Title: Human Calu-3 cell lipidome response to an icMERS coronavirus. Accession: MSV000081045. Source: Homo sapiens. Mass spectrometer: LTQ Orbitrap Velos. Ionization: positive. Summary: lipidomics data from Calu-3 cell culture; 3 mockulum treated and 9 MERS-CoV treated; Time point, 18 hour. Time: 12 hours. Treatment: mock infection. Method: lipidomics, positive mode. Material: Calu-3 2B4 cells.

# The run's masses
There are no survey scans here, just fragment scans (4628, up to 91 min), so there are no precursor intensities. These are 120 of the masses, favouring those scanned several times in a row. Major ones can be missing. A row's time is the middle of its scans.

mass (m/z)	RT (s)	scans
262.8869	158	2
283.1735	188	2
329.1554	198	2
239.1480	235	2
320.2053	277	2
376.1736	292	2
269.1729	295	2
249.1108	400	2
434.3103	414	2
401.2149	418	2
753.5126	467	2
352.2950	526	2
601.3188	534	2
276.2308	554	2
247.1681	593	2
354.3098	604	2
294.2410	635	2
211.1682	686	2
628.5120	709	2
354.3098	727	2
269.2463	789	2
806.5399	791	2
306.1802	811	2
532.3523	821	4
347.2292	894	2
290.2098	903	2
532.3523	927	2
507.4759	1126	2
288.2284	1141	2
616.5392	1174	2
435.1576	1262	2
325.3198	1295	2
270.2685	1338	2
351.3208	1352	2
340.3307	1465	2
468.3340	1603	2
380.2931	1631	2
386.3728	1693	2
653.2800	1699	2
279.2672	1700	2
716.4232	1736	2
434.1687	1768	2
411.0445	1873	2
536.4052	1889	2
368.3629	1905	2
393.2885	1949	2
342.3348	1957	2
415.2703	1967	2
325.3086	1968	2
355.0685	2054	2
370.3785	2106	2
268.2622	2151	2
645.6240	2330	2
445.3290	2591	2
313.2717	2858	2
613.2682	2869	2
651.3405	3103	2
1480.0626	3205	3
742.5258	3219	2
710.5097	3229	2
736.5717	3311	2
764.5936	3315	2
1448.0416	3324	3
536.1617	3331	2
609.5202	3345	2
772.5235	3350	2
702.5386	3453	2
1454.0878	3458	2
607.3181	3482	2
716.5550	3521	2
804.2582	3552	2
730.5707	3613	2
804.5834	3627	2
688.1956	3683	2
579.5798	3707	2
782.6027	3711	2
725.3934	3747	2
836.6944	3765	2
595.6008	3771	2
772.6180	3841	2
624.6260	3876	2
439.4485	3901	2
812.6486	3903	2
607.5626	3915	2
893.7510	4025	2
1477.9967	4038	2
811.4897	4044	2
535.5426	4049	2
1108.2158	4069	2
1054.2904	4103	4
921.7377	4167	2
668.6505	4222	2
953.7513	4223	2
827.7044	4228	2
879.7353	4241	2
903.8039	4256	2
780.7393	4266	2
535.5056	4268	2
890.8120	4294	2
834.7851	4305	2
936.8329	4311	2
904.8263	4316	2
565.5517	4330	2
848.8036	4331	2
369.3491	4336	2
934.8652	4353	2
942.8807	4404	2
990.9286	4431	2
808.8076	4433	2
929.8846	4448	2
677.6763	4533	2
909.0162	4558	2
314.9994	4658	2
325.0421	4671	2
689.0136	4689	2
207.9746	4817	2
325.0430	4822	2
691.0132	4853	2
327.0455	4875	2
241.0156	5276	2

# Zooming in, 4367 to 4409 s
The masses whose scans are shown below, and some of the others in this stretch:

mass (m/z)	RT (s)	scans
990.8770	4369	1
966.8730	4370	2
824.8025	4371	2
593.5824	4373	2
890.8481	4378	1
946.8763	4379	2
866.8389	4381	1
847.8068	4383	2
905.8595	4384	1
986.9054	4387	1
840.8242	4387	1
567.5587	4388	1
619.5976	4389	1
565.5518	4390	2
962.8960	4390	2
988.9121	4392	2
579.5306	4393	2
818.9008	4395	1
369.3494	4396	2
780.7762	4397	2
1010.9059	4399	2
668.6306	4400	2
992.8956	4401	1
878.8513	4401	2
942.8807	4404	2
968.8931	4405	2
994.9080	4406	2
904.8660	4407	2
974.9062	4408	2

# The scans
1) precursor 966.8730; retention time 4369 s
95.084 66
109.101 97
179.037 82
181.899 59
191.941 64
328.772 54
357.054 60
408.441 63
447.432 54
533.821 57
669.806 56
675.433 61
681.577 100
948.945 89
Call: Best ion formula, uncertain: C63H114NO5+. What was isolated is the M+2 isotope of that ion.

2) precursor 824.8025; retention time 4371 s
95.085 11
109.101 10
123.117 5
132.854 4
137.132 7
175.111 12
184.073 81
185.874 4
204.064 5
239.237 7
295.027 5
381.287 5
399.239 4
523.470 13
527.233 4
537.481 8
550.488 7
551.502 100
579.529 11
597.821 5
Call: By mass alone: 137.132 C10H17+, 123.117 C9H15+, 109.101 C8H13+, 95.085 C7H11+. Formula: undetermined. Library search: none.

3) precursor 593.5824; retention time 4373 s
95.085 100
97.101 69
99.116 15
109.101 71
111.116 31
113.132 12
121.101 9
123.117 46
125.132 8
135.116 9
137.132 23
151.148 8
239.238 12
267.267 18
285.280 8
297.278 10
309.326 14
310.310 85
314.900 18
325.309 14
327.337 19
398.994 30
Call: By mass alone: 151.148 C11H19+, 137.132 C10H17+, 135.116 C10H15+, 125.132 C9H17+, 123.117 C9H15+, 121.101 C9H13+, 113.132 C8H17+, 111.116 C8H15+, 109.101 C8H13+, 99.116 C7H15+, 97.101 C7H13+, 95.085 C7H11+. Formula: undetermined. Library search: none.

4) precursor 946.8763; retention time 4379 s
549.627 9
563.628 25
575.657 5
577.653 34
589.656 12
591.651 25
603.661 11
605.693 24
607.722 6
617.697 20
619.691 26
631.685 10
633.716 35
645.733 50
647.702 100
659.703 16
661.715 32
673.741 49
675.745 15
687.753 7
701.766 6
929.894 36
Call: Best ion formula, uncertain: C60H116NO6+. This scan alone may not settle the call.

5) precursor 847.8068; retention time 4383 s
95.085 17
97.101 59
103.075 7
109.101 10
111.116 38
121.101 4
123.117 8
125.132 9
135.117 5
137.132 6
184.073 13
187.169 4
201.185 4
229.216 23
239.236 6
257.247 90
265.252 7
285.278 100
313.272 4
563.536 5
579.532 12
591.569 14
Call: Best ion formula, uncertain: C55H107O5+.
Annotated peaks:
  591.569 C39H75O3+
  579.532 C37H71O4+
  313.272 C19H37O3+
  285.278 C18H37O2+
  265.252 C18H33O+
  257.247 C16H33O2+
  239.236 C16H31O+
  229.216 C14H29O2+
  201.185 C12H25O2+
  187.169 C11H23O2+
  137.132 C10H17+
  135.117 C10H15+
  125.132 C9H17+
  123.117 C9H15+
  111.116 C8H15+
  109.101 C8H13+
  103.075 C5H11O2+
  97.101 C7H13+
  95.085 C7H11+

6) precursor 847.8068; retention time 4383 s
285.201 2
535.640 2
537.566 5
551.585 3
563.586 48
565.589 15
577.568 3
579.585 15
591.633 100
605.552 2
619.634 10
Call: Best ion formula, uncertain: C55H107O5+. This scan alone may not settle the call.

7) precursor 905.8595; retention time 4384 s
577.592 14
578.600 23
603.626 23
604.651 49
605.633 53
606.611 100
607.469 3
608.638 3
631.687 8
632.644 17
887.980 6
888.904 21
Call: Best ion formula, uncertain: C57H113N2O5+. This scan alone may not settle the call. (p = 0.73).
Annotated peaks:
  631.687 C43H87N2+
  605.633 C40H81N2O+
  577.592 C39H77O2+

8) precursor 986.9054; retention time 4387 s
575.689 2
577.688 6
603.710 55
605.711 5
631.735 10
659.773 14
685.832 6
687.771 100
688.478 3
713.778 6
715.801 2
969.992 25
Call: Ion formula C63H120NO6+; adduct and structure open. This scan alone may not settle the call.

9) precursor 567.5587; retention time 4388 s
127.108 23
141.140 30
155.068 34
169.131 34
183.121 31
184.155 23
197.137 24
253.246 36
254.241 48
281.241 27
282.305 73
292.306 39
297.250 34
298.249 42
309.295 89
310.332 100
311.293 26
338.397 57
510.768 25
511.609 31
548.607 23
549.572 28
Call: Best ion formula, uncertain: C39H71N2+. This scan alone may not settle the call.

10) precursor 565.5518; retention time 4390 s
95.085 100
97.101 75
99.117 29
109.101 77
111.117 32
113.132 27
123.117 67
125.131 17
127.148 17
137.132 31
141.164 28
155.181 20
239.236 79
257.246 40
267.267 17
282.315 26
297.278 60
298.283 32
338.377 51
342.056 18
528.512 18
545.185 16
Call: Ranked ion formulas (unconfirmed): C37H73O3+ 0.76. Top candidate: [M+H]+ of C37H72O3. Under C37H73O3+: fragment formulas: 297.278 C19H37O2+, 267.267 C18H35O+, 257.246 C16H33O2+, 239.236 C16H31O+, 141.164 C10H21+, 137.132 C10H17+, 127.148 C9H19+, 123.117 C9H15+, 113.132 C8H17+, 111.117 C8H15+, 109.101 C8H13+, 99.117 C7H15+, 97.101 C7H13+, 95.085 C7H11+. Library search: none.

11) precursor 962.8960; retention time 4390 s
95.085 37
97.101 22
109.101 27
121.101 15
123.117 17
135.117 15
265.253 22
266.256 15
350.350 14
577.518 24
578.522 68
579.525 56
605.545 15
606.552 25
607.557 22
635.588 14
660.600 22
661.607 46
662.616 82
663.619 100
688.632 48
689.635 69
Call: Best ion formula, uncertain: C61H118NO6+. What was isolated is the M+2 isotope of that ion.

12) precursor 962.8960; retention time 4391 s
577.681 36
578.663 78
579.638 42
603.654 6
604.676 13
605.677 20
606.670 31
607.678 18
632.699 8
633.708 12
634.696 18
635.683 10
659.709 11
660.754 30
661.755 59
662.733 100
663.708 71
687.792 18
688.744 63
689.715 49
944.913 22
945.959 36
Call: Best ion formula, uncertain: C61H118NO6+. What was isolated is the M+2 isotope of that ion.

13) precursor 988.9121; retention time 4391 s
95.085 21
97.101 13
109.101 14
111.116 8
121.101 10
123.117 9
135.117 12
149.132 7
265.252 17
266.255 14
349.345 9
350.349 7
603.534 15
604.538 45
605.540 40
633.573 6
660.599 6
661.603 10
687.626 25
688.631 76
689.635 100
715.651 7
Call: Best ion formula, uncertain: C63H120NO6+. What was isolated is the M+2 isotope of that ion.

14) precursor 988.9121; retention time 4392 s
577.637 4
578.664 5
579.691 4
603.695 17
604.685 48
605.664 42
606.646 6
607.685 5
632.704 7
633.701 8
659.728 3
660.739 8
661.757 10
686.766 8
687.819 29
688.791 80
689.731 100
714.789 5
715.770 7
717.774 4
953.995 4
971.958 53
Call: Best ion formula, uncertain: C63H120NO6+. What was isolated is the M+2 isotope of that ion.

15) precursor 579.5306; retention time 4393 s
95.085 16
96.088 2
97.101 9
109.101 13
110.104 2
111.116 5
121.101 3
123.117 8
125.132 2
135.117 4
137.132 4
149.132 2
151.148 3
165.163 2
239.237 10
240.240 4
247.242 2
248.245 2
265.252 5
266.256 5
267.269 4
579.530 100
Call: Ranked ion formulas (unconfirmed): C37H71O4+ 0.79. Under C37H71O4+: fragments: 267.269 C18H35O+, 265.252 C18H33O+, 247.242 C18H31+, 239.237 C16H31O+, 165.163 C12H21+, 151.148 C11H19+, 149.132 C11H17+, 137.132 C10H17+, 135.117 C10H15+, 125.132 C9H17+, 123.117 C9H15+, 121.101 C9H13+, 111.116 C8H15+, 109.101 C8H13+, 97.101 C7H13+, 95.085 C7H11+. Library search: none.

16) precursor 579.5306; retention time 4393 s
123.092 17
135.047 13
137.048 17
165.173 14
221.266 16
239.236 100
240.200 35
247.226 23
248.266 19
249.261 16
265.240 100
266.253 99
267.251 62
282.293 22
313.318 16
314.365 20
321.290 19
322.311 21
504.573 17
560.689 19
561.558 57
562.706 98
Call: Ion formula C37H71O4+; adduct and structure open. This scan alone may not settle the call.

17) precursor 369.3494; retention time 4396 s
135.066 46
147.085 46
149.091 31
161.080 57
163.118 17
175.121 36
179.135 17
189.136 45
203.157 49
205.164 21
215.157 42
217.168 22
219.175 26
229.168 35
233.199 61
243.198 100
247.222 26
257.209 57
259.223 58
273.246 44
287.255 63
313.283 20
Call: Ion formula C27H45+; adduct and structure open. This scan alone may not settle the call. Some main peaks are unassigned, so the spectrum may be mixed.

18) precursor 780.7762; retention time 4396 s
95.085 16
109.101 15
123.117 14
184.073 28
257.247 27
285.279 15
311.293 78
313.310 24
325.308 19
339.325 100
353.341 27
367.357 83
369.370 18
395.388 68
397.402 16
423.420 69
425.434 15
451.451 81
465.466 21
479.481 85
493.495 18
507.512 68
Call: Best ion formula, uncertain: C50H102NO4+.
Annotated peaks:
  507.512 C34H67O2+
  479.481 C32H63O2+
  465.466 C31H61O2+
  451.451 C30H59O2+
  425.434 C28H57O2+
  423.420 C28H55O2+
  397.402 C26H53O2+
  395.388 C26H51O2+
  367.357 C24H47O2+
  353.341 C23H45O2+
  339.325 C22H43O2+
  325.308 C21H41O2+
  313.310 C20H41O2+
  311.293 C20H39O2+
  285.279 C18H37O2+
  257.247 C16H33O2+
  123.117 C9H15+
  109.101 C8H13+
  95.085 C7H11+

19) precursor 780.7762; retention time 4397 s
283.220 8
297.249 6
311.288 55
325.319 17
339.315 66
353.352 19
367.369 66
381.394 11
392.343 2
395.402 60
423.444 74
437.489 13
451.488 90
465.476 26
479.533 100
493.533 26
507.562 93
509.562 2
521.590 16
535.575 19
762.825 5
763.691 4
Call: Best ion formula, uncertain: C50H102NO4+.

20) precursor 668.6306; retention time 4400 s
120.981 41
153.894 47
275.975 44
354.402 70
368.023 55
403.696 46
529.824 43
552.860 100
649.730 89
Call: Ion formula C45H82NO2+; adduct and structure open. This scan alone may not settle the call.

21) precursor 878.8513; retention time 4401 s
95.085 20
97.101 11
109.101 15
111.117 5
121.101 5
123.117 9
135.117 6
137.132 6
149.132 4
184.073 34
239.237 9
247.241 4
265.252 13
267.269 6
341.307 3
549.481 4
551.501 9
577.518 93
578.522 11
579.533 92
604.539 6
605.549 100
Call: By mass alone: 137.132 C10H17+, 135.117 C10H15+, 123.117 C9H15+, 121.101 C9H13+, 109.101 C8H13+, 97.101 C7H13+, 95.085 C7H11+. Formula: undetermined. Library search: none.

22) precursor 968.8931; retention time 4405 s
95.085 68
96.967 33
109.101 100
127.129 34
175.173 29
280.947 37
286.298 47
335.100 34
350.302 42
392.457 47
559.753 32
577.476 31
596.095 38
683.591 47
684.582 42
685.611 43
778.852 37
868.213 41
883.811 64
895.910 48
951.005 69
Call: Best ion formula, uncertain: C63H118NO5+. This scan alone may not settle the call.

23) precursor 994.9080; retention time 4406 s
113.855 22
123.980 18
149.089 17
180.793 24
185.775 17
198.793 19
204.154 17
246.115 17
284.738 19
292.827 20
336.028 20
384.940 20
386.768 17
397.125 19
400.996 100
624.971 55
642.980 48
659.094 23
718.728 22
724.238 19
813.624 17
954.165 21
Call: Best ion formula, uncertain: C65H120NO5+. This ion alone may not settle the call.

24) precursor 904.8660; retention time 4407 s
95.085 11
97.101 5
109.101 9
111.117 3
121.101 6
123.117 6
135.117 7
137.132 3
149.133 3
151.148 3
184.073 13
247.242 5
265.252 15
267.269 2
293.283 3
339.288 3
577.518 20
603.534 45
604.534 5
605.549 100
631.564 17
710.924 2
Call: Best ion formula, uncertain: C58H114NO5+. This scan alone may not settle the call. (p = 0.71).
Annotated peaks:
  605.549 C39H73O4+
  577.518 C37H69O4+
  265.252 C18H33O+
  247.242 C18H31+
  135.117 C10H15+
  123.117 C9H15+
  121.101 C9H13+
  109.101 C8H13+
  97.101 C7H13+
  95.085 C7H11+

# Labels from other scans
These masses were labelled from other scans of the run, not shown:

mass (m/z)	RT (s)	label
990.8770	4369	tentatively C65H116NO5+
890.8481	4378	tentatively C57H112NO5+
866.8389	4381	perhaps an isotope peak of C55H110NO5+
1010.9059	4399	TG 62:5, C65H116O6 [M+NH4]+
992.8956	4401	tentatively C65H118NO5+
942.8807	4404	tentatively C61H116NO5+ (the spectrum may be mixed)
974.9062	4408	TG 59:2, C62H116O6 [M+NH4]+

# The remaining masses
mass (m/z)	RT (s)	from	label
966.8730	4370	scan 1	perhaps an isotope peak of C63H114NO5+
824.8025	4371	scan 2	unknown
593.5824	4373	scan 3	unknown
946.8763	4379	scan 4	tentatively C60H116NO6+
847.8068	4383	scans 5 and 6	tentatively C55H107O5+
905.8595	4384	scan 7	tentatively C57H113N2O5+
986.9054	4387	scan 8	probably C63H120NO6+
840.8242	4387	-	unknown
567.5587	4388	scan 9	tentatively C39H71N2+
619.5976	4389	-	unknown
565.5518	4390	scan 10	unknown
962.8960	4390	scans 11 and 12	perhaps an isotope peak of C61H118NO6+
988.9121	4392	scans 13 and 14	perhaps an isotope peak of C63H120NO6+
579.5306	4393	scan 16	probably C37H71O4+
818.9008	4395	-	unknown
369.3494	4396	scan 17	probably C27H45+ (the spectrum may be mixed)
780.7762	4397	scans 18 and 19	tentatively C50H102NO4+
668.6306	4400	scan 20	probably C45H82NO2+
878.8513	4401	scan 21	unknown
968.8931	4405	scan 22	tentatively C63H118NO5+
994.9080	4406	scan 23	tentatively C65H120NO5+
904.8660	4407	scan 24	tentatively C58H114NO5+